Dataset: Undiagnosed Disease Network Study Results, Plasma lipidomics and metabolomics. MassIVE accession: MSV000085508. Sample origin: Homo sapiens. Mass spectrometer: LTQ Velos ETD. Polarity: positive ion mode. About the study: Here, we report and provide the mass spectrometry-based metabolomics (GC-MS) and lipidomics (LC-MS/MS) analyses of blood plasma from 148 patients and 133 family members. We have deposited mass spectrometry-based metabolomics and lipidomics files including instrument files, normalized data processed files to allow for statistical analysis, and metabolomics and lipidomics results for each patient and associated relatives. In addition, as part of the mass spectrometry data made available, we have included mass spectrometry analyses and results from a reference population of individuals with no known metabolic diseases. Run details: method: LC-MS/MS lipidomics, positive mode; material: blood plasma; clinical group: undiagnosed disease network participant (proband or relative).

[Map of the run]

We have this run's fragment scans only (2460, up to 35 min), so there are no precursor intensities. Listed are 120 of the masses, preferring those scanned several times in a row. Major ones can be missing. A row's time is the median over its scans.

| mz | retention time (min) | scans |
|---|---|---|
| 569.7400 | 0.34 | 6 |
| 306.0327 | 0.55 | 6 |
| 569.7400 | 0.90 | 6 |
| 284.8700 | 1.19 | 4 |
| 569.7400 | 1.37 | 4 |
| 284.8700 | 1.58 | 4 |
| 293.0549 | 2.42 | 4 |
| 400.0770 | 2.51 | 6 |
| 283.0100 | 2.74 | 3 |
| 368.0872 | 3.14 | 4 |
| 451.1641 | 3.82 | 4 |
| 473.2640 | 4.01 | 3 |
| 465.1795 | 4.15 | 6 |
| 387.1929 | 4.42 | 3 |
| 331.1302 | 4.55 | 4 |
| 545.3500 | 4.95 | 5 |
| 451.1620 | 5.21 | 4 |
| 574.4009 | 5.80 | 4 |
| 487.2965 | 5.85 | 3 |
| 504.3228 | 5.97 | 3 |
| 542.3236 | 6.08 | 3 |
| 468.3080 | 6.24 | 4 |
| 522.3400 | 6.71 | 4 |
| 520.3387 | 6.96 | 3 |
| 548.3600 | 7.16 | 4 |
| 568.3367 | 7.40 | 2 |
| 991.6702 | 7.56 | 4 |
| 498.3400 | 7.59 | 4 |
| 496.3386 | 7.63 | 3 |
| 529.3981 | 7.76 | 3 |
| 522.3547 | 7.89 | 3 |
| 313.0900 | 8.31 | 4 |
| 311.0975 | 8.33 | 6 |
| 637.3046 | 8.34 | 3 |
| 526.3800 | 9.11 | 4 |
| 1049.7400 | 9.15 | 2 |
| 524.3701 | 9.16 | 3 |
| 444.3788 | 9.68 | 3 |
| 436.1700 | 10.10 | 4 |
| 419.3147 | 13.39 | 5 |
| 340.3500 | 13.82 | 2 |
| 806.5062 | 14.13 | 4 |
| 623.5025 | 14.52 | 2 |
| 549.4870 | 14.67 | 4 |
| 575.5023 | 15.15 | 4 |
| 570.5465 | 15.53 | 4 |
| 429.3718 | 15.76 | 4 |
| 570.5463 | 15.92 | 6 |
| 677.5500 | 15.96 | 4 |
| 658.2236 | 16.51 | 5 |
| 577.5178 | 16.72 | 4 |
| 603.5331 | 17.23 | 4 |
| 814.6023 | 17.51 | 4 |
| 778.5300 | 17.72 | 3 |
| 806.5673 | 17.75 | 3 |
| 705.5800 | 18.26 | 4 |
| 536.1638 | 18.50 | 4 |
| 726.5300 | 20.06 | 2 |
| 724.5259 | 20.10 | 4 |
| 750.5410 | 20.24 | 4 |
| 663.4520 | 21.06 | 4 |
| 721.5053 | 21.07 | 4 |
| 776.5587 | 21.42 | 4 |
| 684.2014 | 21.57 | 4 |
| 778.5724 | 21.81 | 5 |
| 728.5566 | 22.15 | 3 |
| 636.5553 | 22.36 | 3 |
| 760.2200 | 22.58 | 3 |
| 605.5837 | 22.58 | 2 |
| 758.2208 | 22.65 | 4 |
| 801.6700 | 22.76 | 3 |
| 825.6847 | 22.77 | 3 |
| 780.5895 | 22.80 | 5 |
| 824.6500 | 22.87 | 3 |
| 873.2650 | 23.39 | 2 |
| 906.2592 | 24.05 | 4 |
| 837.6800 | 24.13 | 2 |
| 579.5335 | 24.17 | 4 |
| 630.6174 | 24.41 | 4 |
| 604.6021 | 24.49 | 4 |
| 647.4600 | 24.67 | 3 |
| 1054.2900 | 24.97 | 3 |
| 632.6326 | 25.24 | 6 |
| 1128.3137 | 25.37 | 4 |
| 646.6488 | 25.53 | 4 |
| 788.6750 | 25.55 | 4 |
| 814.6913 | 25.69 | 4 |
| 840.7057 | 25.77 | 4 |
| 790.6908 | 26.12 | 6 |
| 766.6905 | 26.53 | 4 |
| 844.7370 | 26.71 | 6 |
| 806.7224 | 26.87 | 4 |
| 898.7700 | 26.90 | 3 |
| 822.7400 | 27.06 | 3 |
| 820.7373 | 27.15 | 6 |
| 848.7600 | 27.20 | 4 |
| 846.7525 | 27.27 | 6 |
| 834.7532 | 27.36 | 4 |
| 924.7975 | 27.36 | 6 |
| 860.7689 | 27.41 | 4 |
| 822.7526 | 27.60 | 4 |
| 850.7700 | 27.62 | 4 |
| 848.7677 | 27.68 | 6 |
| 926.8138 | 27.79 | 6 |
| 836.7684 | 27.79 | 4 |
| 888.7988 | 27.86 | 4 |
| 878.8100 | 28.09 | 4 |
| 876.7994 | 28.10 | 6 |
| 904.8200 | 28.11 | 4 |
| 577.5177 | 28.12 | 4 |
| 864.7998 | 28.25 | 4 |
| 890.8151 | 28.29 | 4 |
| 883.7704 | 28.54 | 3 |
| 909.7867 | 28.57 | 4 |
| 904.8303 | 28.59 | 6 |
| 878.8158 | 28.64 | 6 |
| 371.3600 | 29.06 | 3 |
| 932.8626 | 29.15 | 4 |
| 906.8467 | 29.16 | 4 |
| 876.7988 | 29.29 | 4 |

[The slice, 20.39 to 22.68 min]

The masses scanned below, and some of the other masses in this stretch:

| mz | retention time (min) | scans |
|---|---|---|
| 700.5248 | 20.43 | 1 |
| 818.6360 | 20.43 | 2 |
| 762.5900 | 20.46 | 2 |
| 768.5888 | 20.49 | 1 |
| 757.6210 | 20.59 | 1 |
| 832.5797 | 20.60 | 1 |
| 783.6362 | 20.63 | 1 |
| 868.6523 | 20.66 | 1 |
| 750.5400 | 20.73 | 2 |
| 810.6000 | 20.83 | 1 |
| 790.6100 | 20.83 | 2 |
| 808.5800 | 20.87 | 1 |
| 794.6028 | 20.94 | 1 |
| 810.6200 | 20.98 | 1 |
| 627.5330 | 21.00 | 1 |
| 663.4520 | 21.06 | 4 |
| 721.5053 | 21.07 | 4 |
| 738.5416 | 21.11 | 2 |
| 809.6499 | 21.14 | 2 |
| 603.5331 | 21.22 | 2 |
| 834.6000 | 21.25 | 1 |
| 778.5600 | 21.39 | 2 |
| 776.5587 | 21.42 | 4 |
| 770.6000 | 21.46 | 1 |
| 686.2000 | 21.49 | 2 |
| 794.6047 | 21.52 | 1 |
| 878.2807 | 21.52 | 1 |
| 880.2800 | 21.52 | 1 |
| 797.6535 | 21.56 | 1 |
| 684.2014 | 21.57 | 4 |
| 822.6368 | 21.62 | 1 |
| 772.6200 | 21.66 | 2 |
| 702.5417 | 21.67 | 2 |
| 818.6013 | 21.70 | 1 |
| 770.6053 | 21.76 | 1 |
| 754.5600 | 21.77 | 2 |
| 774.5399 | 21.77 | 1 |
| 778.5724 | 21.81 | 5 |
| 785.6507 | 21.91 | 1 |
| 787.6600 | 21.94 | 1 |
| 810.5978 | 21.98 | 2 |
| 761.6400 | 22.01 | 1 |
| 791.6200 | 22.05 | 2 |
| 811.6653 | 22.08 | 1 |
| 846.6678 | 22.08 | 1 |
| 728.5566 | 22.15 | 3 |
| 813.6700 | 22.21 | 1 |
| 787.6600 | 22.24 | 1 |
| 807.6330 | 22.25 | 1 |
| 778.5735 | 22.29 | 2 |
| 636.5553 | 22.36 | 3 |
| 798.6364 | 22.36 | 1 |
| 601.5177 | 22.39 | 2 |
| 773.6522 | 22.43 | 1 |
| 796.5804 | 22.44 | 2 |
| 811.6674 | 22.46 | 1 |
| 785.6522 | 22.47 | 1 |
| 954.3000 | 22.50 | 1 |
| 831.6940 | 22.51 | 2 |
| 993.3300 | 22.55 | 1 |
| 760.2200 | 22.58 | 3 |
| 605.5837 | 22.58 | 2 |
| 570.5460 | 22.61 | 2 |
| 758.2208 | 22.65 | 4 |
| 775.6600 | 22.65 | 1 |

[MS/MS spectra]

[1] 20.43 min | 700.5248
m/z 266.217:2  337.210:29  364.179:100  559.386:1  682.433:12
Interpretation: Tentative composition C39H75NO7P+. This scan alone may not settle the call. (p = 0.79).
Peak assignments: 364.179 = C20H29O4P+•

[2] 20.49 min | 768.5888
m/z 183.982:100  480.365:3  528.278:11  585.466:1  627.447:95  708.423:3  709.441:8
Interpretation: Tentative composition C44H83NO7P+. This scan alone may not settle the call. Some main peaks are unassigned, so the spectrum may be mixed.

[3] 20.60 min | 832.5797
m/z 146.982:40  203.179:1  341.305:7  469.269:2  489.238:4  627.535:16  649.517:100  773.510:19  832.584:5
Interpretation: A weak lead: PC 38:4, C46H84NO8P, [M+Na]+. (p = 0.50).
Peak assignments: 146.982 = C2H5NaO4P+; 341.305 = C21H41O3+; 489.238 = C25H39NaO6P+; 627.535 = C41H71O4+; 773.510 = C43H75NaO8P+ (loss of C3H9N); 832.584 = precursor

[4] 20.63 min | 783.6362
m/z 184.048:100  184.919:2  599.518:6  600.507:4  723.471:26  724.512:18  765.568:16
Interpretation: Tentative composition C45H88N2O6P+. This scan alone may not settle the call.

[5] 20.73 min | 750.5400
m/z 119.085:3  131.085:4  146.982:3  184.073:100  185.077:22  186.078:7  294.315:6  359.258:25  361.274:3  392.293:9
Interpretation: Tentative composition C43H77NO7P+. (p = 0.82).
Peak assignments: 131.085 = C10H11+; 184.073 = C5H15NO4P+; 294.315 = C20H40N+; 359.258 = C23H35O3+; 392.293 = C20H43NO4P+

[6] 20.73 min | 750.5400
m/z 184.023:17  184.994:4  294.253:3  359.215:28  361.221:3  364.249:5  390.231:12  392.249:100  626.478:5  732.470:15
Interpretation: Tentative composition C43H77NO7P+. This scan alone may not settle the call. (p = 0.81).
Peak assignments: 364.249 = C21H34NO4+; 390.231 = C23H35O3P+•

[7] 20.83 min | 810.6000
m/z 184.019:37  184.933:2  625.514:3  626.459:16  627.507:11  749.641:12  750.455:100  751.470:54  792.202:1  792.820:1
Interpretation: Tentative composition C46H85NO8P+. This scan alone may not settle the call. Some main peaks are unassigned, so the spectrum may be mixed.

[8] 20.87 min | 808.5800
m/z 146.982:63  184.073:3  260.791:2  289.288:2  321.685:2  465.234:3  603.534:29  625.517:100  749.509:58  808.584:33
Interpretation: Tentative composition C44H84NNaO8P+. (p = 0.64). Likely class: Glycerophospholipids.
Peak assignments: 146.982 = C2H5NaO4P+; 749.509 = C41H75NaO8P+ (loss of C3H9N); 808.584 = precursor

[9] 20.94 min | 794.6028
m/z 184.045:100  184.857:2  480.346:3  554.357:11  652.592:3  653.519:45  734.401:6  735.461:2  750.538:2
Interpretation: Tentative composition C46H85NO7P+. This scan alone may not settle the call.

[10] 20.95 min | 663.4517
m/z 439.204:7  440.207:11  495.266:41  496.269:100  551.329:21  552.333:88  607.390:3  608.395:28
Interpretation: Likely Tris(2,4-di-tert-butylphenyl)phosphate, CC(C)(C)c1ccc(OP(=O)(Oc2ccc(C(C)(C)C)cc2C(C)(C)C)Oc2ccc(C(C)(C)C)cc2C(C)(C)C)c(C(C)(C)C)c1 (C42H63O4P, [M+H]+).

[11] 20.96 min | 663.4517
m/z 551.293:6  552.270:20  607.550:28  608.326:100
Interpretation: The ion is C42H64O4P+. This scan alone may not settle the call. Some main peaks are unassigned, so the spectrum may be mixed.

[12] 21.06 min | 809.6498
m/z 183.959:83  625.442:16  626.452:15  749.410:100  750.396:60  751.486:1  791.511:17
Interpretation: Tentative composition C47H90N2O6P+. This scan alone may not settle the call. Some main peaks are unassigned, so the spectrum may be mixed.

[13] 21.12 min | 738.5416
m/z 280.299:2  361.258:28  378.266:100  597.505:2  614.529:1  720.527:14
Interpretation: Tentative composition C42H77NO7P+.

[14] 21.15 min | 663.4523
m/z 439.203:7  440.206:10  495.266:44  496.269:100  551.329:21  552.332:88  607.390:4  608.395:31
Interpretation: Likely Tris(2,4-di-tert-butylphenyl)phosphate, CC(C)(C)c1ccc(OP(=O)(Oc2ccc(C(C)(C)C)cc2C(C)(C)C)Oc2ccc(C(C)(C)C)cc2C(C)(C)C)c(C(C)(C)C)c1 (C42H63O4P, [M+H]+).

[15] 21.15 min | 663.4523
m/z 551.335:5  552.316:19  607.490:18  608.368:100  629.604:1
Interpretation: The ion is C42H64O4P+. This scan alone may not settle the call. Some main peaks are unassigned, so the spectrum may be mixed.

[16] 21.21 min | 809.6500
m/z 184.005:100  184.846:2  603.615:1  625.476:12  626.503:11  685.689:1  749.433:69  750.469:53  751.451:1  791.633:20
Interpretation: Tentative composition C47H90N2O6P+. This scan alone may not settle the call.

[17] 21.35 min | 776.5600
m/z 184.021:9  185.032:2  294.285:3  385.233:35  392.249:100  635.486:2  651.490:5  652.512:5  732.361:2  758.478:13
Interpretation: The ion is C45H79NO7P+. (p = 0.97). Likely class: Glycerophospholipids. This scan alone may not settle the call.
Peak assignments: 651.490 = C42H68O3P+

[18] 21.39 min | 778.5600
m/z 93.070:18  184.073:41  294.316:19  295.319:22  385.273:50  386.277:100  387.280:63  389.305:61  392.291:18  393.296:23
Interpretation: Fragments with one fitting formula: 93.070 C7H9+. No formula scored well. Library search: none.

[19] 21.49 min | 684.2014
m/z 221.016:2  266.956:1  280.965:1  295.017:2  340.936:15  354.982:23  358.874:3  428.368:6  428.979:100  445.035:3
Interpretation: Likely siloxane background ion. This scan alone may not settle the call. (p = 0.93)

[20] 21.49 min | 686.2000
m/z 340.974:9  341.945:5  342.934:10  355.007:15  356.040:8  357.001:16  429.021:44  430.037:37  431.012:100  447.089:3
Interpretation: Likely siloxane background ion. This scan alone may not settle the call. (p = 0.93)

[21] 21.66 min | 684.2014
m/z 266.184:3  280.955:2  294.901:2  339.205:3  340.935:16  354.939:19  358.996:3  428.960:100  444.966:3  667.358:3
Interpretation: Likely siloxane background ion. This scan alone may not settle the call. (p = 0.93)

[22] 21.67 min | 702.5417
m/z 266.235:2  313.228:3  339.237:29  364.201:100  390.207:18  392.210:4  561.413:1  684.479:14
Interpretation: Tentative composition C39H77NO7P+. This scan alone may not settle the call. (p = 0.82)

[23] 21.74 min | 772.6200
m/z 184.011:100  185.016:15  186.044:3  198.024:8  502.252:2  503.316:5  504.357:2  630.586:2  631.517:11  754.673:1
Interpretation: Tentative composition C44H87NO7P+. This scan alone may not settle the call. Some main peaks are unassigned, so the spectrum may be mixed.

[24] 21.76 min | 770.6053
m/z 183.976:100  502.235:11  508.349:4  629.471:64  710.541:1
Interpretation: Tentative composition C44H85NO7P+. This scan alone may not settle the call. (p = 0.81)

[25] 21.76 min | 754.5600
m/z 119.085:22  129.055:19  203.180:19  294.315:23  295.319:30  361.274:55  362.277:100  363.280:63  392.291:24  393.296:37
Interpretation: Fragments with one fitting formula: 129.055 C6H9O3+, 119.085 C9H11+. No formula scored well. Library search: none.

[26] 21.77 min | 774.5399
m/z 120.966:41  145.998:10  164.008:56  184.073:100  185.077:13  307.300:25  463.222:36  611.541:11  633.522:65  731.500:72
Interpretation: Tentative composition C43H78NNaO7P+. This scan alone may not settle the call. (p = 0.76).
Peak assignments: 145.998 = C2H6NNaO3P+; 164.008 = C2H8NNaO4P+; 307.300 = C21H39O+; 463.222 = C23H37NaO6P+; 611.541 = C41H71O3+ (loss of C2H7NNaO4P); 731.500 = C41H73NaO7P+ (loss of C2H5N)

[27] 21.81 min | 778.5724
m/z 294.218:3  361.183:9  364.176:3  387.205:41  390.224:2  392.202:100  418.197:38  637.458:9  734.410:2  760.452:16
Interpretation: The ion is C45H81NO7P+. This scan alone may not settle the call.

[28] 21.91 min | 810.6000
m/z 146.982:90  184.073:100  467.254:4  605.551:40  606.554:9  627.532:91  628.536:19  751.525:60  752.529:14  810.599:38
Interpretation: Tentative composition C44H86NNaO8P+. This scan alone may not settle the call. (p = 0.89).
Peak assignments: 146.982 = C2H5NaO4P+; 605.551 = C39H73O4+; 751.525 = C41H77NaO8P+ (loss of C3H9N); 810.599 = precursor

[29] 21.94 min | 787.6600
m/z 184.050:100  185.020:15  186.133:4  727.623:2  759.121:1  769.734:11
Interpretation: A weak lead: SM 40:2;O2, C45H89N2O6P, [M+H]+. The selected precursor is its M+2 isotope peak. (p = 0.68)

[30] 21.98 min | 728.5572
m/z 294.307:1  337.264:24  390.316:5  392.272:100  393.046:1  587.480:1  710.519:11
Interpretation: The ion is C41H79NO7P+. (p = 0.92). Likely class: Glycerophospholipids. This scan alone may not settle the call.
Peak assignments: 390.316 = C28H40N+

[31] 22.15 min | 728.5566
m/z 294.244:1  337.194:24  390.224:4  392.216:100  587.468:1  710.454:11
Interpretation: The ion is C41H79NO7P+. This scan alone may not settle the call.

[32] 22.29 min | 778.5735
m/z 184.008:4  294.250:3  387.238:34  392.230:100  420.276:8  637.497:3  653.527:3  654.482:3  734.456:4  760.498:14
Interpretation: The ion is C45H81NO7P+. This scan alone may not settle the call.

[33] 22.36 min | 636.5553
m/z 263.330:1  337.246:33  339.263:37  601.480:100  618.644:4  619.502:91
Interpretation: Tentative composition C39H74NO5+. This scan alone may not settle the call. Some main peaks are unassigned, so the spectrum may be mixed.

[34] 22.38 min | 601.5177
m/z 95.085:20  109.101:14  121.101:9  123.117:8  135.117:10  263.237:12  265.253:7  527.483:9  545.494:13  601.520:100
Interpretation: Tentative composition C39H69O4+. (p = 0.85).
Peak assignments: 95.085 = C7H11+; 109.101 = C8H13+; 121.101 = C9H13+; 123.117 = C9H15+; 135.117 = C10H15+; 263.237 = C18H31O+; 265.253 = C18H33O+; 527.483 = C36H63O2+ (loss of C3H6O2); 545.494 = C36H65O3+ (loss of C3H4O); 601.520 = precursor

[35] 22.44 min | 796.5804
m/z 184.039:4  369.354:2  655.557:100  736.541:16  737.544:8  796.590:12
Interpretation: The ion is C45H83NO8P+. This scan alone may not settle the call. (p = 0.96).
Peak assignments: 184.039 = C11H6NO2+; 736.541 = C43H77O7P+•; 796.590 = precursor

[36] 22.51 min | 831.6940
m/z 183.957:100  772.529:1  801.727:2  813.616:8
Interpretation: Tentative composition C47H96N2O7P+. This scan alone may not settle the call.

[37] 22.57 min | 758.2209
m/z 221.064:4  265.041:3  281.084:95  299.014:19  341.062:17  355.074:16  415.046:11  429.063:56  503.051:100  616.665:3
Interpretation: Likely siloxane background ion. This scan alone may not settle the call. (p = 0.93)

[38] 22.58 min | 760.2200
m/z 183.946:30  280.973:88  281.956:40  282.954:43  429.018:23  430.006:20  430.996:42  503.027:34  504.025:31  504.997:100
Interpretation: Likely siloxane background ion. This scan alone may not settle the call. (p = 0.93)

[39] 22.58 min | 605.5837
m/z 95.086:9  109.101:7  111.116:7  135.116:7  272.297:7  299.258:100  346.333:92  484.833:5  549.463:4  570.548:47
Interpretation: Likely inorganic or metal-containing ion. This scan alone may not settle the call. (p = 0.78)

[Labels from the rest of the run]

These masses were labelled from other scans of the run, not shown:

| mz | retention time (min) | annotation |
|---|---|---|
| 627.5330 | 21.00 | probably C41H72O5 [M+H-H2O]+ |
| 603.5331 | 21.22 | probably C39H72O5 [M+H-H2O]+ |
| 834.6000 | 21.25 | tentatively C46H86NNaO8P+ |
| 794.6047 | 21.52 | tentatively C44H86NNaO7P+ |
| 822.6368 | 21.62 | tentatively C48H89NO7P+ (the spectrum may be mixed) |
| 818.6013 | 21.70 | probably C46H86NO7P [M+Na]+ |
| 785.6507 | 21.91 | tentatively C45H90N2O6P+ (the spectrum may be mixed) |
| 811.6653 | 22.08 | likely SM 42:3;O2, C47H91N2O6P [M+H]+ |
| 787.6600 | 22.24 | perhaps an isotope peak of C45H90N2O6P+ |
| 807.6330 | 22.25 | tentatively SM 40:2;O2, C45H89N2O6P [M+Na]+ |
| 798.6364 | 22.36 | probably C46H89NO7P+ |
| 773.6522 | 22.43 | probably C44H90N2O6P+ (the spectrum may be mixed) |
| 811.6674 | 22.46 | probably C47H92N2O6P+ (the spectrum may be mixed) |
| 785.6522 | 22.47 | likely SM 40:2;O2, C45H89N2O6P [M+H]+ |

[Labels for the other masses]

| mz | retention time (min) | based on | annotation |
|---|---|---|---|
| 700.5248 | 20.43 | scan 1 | tentatively C39H75NO7P+ |
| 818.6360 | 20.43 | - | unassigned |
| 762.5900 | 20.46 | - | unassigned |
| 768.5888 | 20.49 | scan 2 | tentatively C44H83NO7P+ (the spectrum may be mixed) |
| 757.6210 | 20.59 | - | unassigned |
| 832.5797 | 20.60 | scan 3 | tentatively PC 38:4, C46H84NO8P [M+Na]+ |
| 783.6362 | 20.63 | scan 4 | tentatively C45H88N2O6P+ |
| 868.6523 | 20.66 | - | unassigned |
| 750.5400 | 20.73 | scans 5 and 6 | tentatively C43H77NO7P+ |
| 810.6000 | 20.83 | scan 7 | tentatively C46H85NO8P+ (the spectrum may be mixed) |
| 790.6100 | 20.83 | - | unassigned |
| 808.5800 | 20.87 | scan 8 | tentatively C44H84NNaO8P+ |
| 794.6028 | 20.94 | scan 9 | tentatively C46H85NO7P+ |
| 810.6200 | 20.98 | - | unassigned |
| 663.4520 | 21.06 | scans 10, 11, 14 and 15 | likely Tris(2,4-di-tert-butylphenyl)phosphate, C42H63O4P [M+H]+, usually a lab contaminant |
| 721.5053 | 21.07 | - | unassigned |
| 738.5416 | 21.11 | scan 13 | tentatively C42H77NO7P+ |
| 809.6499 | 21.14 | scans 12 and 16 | tentatively C47H90N2O6P+ (the spectrum may be mixed) |
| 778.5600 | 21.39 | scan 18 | unassigned |
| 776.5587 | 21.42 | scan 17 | probably C45H79NO7P+ |
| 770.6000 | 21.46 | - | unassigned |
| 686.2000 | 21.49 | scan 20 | probably a siloxane background ion |
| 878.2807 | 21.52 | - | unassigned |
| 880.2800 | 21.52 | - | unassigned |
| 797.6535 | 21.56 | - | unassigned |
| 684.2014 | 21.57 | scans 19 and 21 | probably a siloxane background ion |
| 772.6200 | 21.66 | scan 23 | tentatively C44H87NO7P+ (the spectrum may be mixed) |
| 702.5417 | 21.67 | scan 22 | tentatively C39H77NO7P+ |
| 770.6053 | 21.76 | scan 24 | tentatively C44H85NO7P+ |
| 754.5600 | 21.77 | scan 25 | unassigned |
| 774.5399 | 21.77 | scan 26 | tentatively C43H78NNaO7P+ |
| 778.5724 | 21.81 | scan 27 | probably C45H81NO7P+ |
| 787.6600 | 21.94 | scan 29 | perhaps an isotope peak of C45H90N2O6P+ |
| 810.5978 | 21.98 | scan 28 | tentatively C44H86NNaO8P+ |
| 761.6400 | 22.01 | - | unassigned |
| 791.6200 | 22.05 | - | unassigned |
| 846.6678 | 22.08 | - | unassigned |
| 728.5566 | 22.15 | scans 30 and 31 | probably C41H79NO7P+ |
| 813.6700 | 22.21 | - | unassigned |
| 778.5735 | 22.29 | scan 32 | probably C45H81NO7P+ |
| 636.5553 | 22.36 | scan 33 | tentatively C39H74NO5+ (the spectrum may be mixed) |
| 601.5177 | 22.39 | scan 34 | tentatively C39H69O4+ |
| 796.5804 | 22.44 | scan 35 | probably C45H83NO8P+ |
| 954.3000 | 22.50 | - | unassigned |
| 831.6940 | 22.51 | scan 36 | tentatively C47H96N2O7P+ |
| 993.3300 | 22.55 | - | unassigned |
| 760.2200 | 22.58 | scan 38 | probably a siloxane background ion |
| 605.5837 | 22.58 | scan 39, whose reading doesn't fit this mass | unassigned |
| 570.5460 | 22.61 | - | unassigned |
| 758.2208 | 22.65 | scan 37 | probably a siloxane background ion |
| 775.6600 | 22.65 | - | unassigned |